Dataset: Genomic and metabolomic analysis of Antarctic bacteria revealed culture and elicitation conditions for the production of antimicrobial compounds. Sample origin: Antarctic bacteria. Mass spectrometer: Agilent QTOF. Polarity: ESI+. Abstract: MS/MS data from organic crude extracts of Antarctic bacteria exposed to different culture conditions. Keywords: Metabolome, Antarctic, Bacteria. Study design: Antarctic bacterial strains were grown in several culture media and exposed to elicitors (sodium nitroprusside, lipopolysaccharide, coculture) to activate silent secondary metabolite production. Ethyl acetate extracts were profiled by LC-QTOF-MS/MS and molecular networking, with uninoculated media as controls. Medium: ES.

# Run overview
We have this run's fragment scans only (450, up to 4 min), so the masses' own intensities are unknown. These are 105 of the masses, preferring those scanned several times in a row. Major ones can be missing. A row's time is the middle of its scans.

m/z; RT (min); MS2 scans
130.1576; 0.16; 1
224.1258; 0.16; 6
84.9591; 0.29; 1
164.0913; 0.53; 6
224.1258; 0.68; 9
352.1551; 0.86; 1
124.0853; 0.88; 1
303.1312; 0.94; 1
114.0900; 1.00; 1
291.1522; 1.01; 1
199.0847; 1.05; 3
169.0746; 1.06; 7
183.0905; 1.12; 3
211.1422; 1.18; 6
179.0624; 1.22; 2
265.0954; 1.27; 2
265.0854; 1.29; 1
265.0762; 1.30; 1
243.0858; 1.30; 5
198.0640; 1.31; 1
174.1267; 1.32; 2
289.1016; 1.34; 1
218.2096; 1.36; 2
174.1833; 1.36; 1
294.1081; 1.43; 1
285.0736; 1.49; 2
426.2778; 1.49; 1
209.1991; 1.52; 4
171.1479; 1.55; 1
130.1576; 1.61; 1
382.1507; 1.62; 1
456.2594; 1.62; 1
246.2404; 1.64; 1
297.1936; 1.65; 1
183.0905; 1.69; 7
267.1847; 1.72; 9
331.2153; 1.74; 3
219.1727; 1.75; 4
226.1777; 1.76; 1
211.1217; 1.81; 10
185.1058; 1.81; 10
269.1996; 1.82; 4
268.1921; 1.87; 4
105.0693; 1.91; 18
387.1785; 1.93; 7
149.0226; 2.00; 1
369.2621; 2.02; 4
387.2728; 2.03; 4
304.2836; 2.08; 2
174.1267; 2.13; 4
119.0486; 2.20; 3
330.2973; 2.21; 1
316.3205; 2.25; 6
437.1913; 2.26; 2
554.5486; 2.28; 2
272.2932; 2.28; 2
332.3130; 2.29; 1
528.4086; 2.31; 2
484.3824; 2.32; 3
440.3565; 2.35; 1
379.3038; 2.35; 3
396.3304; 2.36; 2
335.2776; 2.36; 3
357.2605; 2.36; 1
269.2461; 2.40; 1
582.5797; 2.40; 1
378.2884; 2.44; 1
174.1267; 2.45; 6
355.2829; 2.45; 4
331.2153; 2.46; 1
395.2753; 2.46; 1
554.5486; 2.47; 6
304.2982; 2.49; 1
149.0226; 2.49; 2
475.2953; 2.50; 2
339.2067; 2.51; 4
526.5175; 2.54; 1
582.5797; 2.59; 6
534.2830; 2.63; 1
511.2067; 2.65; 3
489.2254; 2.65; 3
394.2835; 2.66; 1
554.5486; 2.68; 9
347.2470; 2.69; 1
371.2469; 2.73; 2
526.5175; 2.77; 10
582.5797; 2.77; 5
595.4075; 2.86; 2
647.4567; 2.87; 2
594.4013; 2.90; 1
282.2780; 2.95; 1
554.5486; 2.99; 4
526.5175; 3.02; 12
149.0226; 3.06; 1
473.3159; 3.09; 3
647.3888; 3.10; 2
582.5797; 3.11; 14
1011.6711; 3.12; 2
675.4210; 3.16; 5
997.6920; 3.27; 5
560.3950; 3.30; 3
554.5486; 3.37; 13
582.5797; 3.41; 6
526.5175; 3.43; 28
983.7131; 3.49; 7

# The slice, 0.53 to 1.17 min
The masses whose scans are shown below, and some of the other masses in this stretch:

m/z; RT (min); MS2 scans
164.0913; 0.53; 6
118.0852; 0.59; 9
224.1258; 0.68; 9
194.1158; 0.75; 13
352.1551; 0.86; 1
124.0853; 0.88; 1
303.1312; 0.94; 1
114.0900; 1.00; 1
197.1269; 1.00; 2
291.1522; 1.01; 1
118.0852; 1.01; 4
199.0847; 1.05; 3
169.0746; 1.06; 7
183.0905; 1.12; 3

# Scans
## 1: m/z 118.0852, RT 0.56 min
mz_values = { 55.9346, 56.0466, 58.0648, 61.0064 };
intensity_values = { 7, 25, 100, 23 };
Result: The ion is C5H12NO2+.
Assigned peaks: m/z 58.0648 C3H8N+ (loss of C2H4O2)

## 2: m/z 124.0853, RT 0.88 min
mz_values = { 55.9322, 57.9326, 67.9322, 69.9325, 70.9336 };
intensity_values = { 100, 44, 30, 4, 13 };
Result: Reads as inorganic or metal-containing ion. This scan alone may not settle the call.

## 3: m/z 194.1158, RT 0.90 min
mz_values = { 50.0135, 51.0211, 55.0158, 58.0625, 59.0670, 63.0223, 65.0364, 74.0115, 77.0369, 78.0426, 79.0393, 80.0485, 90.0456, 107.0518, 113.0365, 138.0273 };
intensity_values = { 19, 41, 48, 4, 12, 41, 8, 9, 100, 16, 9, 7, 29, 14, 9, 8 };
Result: The ion is C11H16NO2+.
Assigned peaks: m/z 51.0211 C4H3+ (loss of C7H13NO2); m/z 63.0223 C5H3+ (loss of C6H13NO2); m/z 77.0369 C6H5+ (loss of C5H11NO2); m/z 80.0485 C5H6N+ (loss of C6H10O2)

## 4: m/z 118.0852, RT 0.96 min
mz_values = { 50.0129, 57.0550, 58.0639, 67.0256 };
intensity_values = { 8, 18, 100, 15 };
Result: The ion is C5H12NO2+.
Assigned peaks: m/z 58.0639 C3H8N+ (loss of C2H4O2)

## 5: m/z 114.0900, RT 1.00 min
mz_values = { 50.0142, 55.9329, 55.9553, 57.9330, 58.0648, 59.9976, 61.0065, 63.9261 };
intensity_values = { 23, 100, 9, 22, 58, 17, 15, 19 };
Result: C6H12NO+; most likely C6H11NO as [M+H]+. No structure assigned. Much of the strong signal is not assigned to this ion.

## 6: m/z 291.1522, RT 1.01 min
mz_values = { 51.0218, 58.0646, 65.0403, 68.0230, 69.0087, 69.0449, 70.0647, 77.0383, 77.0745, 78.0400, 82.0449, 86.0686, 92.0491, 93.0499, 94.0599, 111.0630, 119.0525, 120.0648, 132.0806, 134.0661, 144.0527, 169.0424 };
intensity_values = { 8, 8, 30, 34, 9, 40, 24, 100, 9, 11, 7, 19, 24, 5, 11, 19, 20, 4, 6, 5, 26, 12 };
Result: Low-mass fragments fit 132.0806 C9H10N+, 70.0647 C4H8N+, 69.0449 C3H5N2+, 69.0087 C2HN2O+, 58.0646 C3H8N+. Possible markers: 70.0647 (proline immonium).

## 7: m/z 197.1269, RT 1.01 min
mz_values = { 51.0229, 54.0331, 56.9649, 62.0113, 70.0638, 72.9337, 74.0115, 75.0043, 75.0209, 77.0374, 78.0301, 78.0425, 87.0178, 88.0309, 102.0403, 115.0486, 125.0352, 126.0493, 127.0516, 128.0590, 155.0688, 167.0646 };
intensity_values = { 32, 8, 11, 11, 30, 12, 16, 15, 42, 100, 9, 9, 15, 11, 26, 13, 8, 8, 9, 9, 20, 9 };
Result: C10H17N2O2+; most likely C10H16N2O2 as [M+H]+. No structure assigned. This scan alone may not settle the call.
Assigned peaks: m/z 51.0229 C4H3+ (loss of C6H14N2O2); m/z 54.0331 C3H4N+ (loss of C7H13NO2); m/z 70.0638 C4H8N+ (loss of C6H9NO2); m/z 77.0374 C6H5+ (loss of C4H12N2O2); m/z 87.0178 C2H3N2O2+ (loss of C8H14); m/z 115.0486 C4H7N2O2+ (loss of C6H10); m/z 125.0352 C5H5N2O2+ (loss of C5H12)

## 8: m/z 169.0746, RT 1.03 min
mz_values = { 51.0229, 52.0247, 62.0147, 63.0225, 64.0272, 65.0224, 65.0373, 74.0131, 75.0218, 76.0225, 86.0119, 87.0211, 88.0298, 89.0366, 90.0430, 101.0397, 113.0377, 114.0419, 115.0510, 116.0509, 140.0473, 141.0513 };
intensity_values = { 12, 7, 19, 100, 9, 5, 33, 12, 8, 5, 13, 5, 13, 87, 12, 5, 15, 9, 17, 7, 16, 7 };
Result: [M+H]+ of C11H8N2; a weak lead is Norharman, c1ccc2c(c1)[nH]c1cnccc12 or something close to it. This scan alone may not settle the call.
Assigned peaks: m/z 51.0229 C4H3+ (loss of C7H6N2); m/z 63.0225 C5H3+ (loss of C6H6N2); m/z 65.0373 C5H5+ (loss of C6H4N2); m/z 101.0397 C8H5+ (loss of C3H4N2); m/z 113.0377 C9H5+ (loss of C2H4N2)

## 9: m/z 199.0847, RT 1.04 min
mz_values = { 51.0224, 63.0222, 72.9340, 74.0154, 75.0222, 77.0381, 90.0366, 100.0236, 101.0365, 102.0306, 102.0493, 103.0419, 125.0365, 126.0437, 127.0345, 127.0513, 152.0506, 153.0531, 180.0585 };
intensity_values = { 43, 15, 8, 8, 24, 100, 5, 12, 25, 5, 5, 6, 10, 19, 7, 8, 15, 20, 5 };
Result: Tentative composition C12H11N2O+. Another ion of the same compound would help confirm this.
Assigned peaks: m/z 51.0224 C4H3+ (loss of C8H8N2O); m/z 63.0222 C5H3+ (loss of C7H8N2O); m/z 77.0381 C6H5+ (loss of C6H6N2O); m/z 152.0506 C11H6N+ (loss of CH5NO)

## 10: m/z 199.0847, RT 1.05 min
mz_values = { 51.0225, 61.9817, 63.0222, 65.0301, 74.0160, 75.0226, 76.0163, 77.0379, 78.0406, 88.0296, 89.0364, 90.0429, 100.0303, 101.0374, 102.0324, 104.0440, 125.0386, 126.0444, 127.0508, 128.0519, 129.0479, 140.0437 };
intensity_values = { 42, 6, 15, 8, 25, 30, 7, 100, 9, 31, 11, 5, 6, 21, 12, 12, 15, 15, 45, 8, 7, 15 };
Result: C12H11N2O+; most likely C12H10N2O as [M+H]+. No structure assigned.
Assigned peaks: m/z 51.0225 C4H3+ (loss of C8H8N2O); m/z 63.0222 C5H3+ (loss of C7H8N2O); m/z 77.0379 C6H5+ (loss of C6H6N2O); m/z 101.0374 C8H5+ (loss of C4H6N2O); m/z 102.0324 C7H4N+ (loss of C5H7NO)

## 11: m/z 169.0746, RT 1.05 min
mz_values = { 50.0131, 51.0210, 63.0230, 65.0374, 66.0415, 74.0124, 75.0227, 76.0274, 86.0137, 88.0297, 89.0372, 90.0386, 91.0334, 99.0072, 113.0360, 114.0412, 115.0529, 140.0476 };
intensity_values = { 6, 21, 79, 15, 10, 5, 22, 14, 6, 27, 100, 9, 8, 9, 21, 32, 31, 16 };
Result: Tentatively Norharman, c1ccc2c(c1)[nH]c1cnccc12 (C11H8N2, [M+H]+).
Structure candidates for C11H8N2 [M+H]+, most likely first: Norharman, c1ccc2c(c1)[nH]c1cnccc12, p=52%; C1=Cc2c[nH]c3cccc(c23)C=N1, p=4%; none of these, p=44%
Assigned peaks: m/z 63.0230 C5H3+ (loss of C6H6N2); m/z 65.0374 C5H5+ (loss of C6H4N2); m/z 89.0372 C7H5+ (loss of C4H4N2); m/z 115.0529 C9H7+ (loss of C2H2N2); m/z 140.0476 C10H6N+ (loss of CH3N)

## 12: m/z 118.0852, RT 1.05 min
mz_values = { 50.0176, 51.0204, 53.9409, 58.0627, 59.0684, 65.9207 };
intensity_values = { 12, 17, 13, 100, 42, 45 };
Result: Tentative composition C5H12NO2+. Much of the strong signal is not assigned to this ion.

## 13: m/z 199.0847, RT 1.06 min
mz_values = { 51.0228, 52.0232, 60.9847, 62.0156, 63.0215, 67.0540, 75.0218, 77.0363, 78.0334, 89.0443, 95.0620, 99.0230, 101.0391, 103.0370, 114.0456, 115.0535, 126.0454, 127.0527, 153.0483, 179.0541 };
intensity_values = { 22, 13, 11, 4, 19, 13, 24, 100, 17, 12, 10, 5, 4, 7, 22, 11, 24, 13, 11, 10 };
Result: C12H11N2O+; most likely C12H10N2O as [M+H]+. No structure assigned. This scan alone may not settle the call.
Assigned peaks: m/z 51.0228 C4H3+ (loss of C8H8N2O); m/z 63.0215 C5H3+ (loss of C7H8N2O); m/z 67.0540 C5H7+ (loss of C7H4N2O); m/z 78.0334 C5H4N+ (loss of C7H7NO); m/z 101.0391 C8H5+ (loss of C4H6N2O); m/z 115.0535 C9H7+ (loss of C3H4N2O); m/z 127.0527 C10H7+ (loss of C2H4N2O)

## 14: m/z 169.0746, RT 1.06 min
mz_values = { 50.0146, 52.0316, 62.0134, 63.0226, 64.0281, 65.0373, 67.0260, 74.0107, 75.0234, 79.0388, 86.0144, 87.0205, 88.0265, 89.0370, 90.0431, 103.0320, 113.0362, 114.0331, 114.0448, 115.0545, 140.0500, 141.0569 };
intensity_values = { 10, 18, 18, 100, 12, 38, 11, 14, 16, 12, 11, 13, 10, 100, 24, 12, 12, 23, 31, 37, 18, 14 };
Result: Tentatively Norharman, c1ccc2c(c1)[nH]c1cnccc12 (C11H8N2, [M+H]+).
Structure candidates for C11H8N2 [M+H]+, most likely first: Norharman, c1ccc2c(c1)[nH]c1cnccc12, p=52%; C1=Cc2c[nH]c3cccc(c23)C=N1, p=4%; none of these, p=44%
Assigned peaks: m/z 63.0226 C5H3+ (loss of C6H6N2); m/z 65.0373 C5H5+ (loss of C6H4N2); m/z 89.0370 C7H5+ (loss of C4H4N2); m/z 115.0545 C9H7+ (loss of C2H2N2); m/z 140.0500 C10H6N+ (loss of CH3N)

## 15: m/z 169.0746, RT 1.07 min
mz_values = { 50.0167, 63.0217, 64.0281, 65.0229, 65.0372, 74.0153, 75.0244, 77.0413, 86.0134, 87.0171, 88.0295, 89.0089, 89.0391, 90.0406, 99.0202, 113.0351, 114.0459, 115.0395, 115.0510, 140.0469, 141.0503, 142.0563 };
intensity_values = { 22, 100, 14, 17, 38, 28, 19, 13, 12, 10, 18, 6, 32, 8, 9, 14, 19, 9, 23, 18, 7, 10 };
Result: [M+H]+ of C11H8N2; a weak lead is Norharman, c1ccc2c(c1)[nH]c1cnccc12 or something close to it. This scan alone may not settle the call.
Assigned peaks: m/z 63.0217 C5H3+ (loss of C6H6N2); m/z 65.0372 C5H5+ (loss of C6H4N2); m/z 89.0391 C7H5+ (loss of C4H4N2)

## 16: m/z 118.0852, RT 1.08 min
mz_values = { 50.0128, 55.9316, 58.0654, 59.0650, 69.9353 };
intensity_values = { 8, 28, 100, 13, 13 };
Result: The ion is C5H12NO2+.
Assigned peaks: m/z 58.0654 C3H8N+ (loss of C2H4O2)

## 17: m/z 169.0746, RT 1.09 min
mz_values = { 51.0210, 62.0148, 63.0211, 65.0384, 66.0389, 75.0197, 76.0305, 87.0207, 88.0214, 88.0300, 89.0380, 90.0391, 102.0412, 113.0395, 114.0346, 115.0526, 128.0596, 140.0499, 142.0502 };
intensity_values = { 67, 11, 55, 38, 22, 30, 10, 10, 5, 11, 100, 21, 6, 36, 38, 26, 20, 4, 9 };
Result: Tentatively Norharman, c1ccc2c(c1)[nH]c1cnccc12 (C11H8N2, [M+H]+).
Structure candidates for C11H8N2 [M+H]+, most likely first: Norharman, c1ccc2c(c1)[nH]c1cnccc12, p=51%; C1=Cc2c[nH]c3cccc(c23)C=N1, p=4%; none of these, p=45%
Assigned peaks: m/z 63.0211 C5H3+ (loss of C6H6N2); m/z 65.0384 C5H5+ (loss of C6H4N2); m/z 89.0380 C7H5+ (loss of C4H4N2); m/z 113.0395 C9H5+ (loss of C2H4N2); m/z 115.0526 C9H7+ (loss of C2H2N2); m/z 140.0499 C10H6N+ (loss of CH3N)

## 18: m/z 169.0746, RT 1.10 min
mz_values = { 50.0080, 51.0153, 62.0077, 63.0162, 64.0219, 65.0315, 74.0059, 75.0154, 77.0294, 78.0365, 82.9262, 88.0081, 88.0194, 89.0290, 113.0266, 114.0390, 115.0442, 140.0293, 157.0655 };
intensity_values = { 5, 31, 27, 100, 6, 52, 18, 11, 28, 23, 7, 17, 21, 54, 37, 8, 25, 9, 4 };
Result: The ion is C11H9N2+. This scan alone may not settle the call. Much of the strong signal is not assigned to this ion.

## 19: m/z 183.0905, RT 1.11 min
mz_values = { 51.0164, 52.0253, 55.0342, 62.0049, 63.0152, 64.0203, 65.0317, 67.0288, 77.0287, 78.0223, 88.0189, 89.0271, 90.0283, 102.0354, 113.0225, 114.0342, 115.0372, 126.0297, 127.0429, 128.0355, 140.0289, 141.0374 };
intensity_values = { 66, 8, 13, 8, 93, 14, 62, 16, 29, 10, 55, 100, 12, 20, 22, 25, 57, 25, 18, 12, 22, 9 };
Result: Tentative composition C12H11N2+. This scan alone may not settle the call. Much of the strong signal is not assigned to this ion.

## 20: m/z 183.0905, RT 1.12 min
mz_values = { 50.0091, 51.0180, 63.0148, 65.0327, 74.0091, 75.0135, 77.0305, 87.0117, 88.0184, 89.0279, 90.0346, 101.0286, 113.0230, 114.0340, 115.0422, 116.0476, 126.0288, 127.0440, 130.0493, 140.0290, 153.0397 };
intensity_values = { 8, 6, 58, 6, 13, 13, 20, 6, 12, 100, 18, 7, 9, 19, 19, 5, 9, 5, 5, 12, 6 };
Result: Tentative composition C12H11N2+. This scan alone may not settle the call. Much of the strong signal is not assigned to this ion.

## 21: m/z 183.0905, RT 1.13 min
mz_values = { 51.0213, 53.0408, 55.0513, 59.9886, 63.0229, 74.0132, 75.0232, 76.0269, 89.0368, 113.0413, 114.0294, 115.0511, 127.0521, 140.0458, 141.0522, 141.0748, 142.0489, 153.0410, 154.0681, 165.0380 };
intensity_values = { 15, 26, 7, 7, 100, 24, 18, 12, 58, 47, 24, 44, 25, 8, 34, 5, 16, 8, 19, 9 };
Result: Tentative composition C12H11N2+. Much of the strong signal is not assigned to this ion.

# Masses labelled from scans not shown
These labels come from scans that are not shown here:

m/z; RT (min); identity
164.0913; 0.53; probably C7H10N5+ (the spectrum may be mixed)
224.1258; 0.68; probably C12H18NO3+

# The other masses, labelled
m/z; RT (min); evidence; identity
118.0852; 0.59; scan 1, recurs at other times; C5H12NO2+ (perhaps background, or a peak's tail)
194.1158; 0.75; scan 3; C11H16NO2+
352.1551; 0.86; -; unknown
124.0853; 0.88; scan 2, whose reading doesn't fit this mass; unknown
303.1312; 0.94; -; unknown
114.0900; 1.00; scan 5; probably C6H11NO [M+H]+ (the spectrum may be mixed)
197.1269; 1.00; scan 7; probably C10H16N2O2 [M+H]+
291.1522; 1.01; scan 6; unknown
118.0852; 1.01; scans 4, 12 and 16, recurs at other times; C5H12NO2+ (perhaps background, or a peak's tail)
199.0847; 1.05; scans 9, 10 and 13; probably C12H10N2O [M+H]+
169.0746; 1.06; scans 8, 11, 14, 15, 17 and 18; tentatively Norharman or an isomer, C11H8N2 [M+H]+
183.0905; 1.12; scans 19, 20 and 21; tentatively C12H11N2+ (the spectrum may be mixed)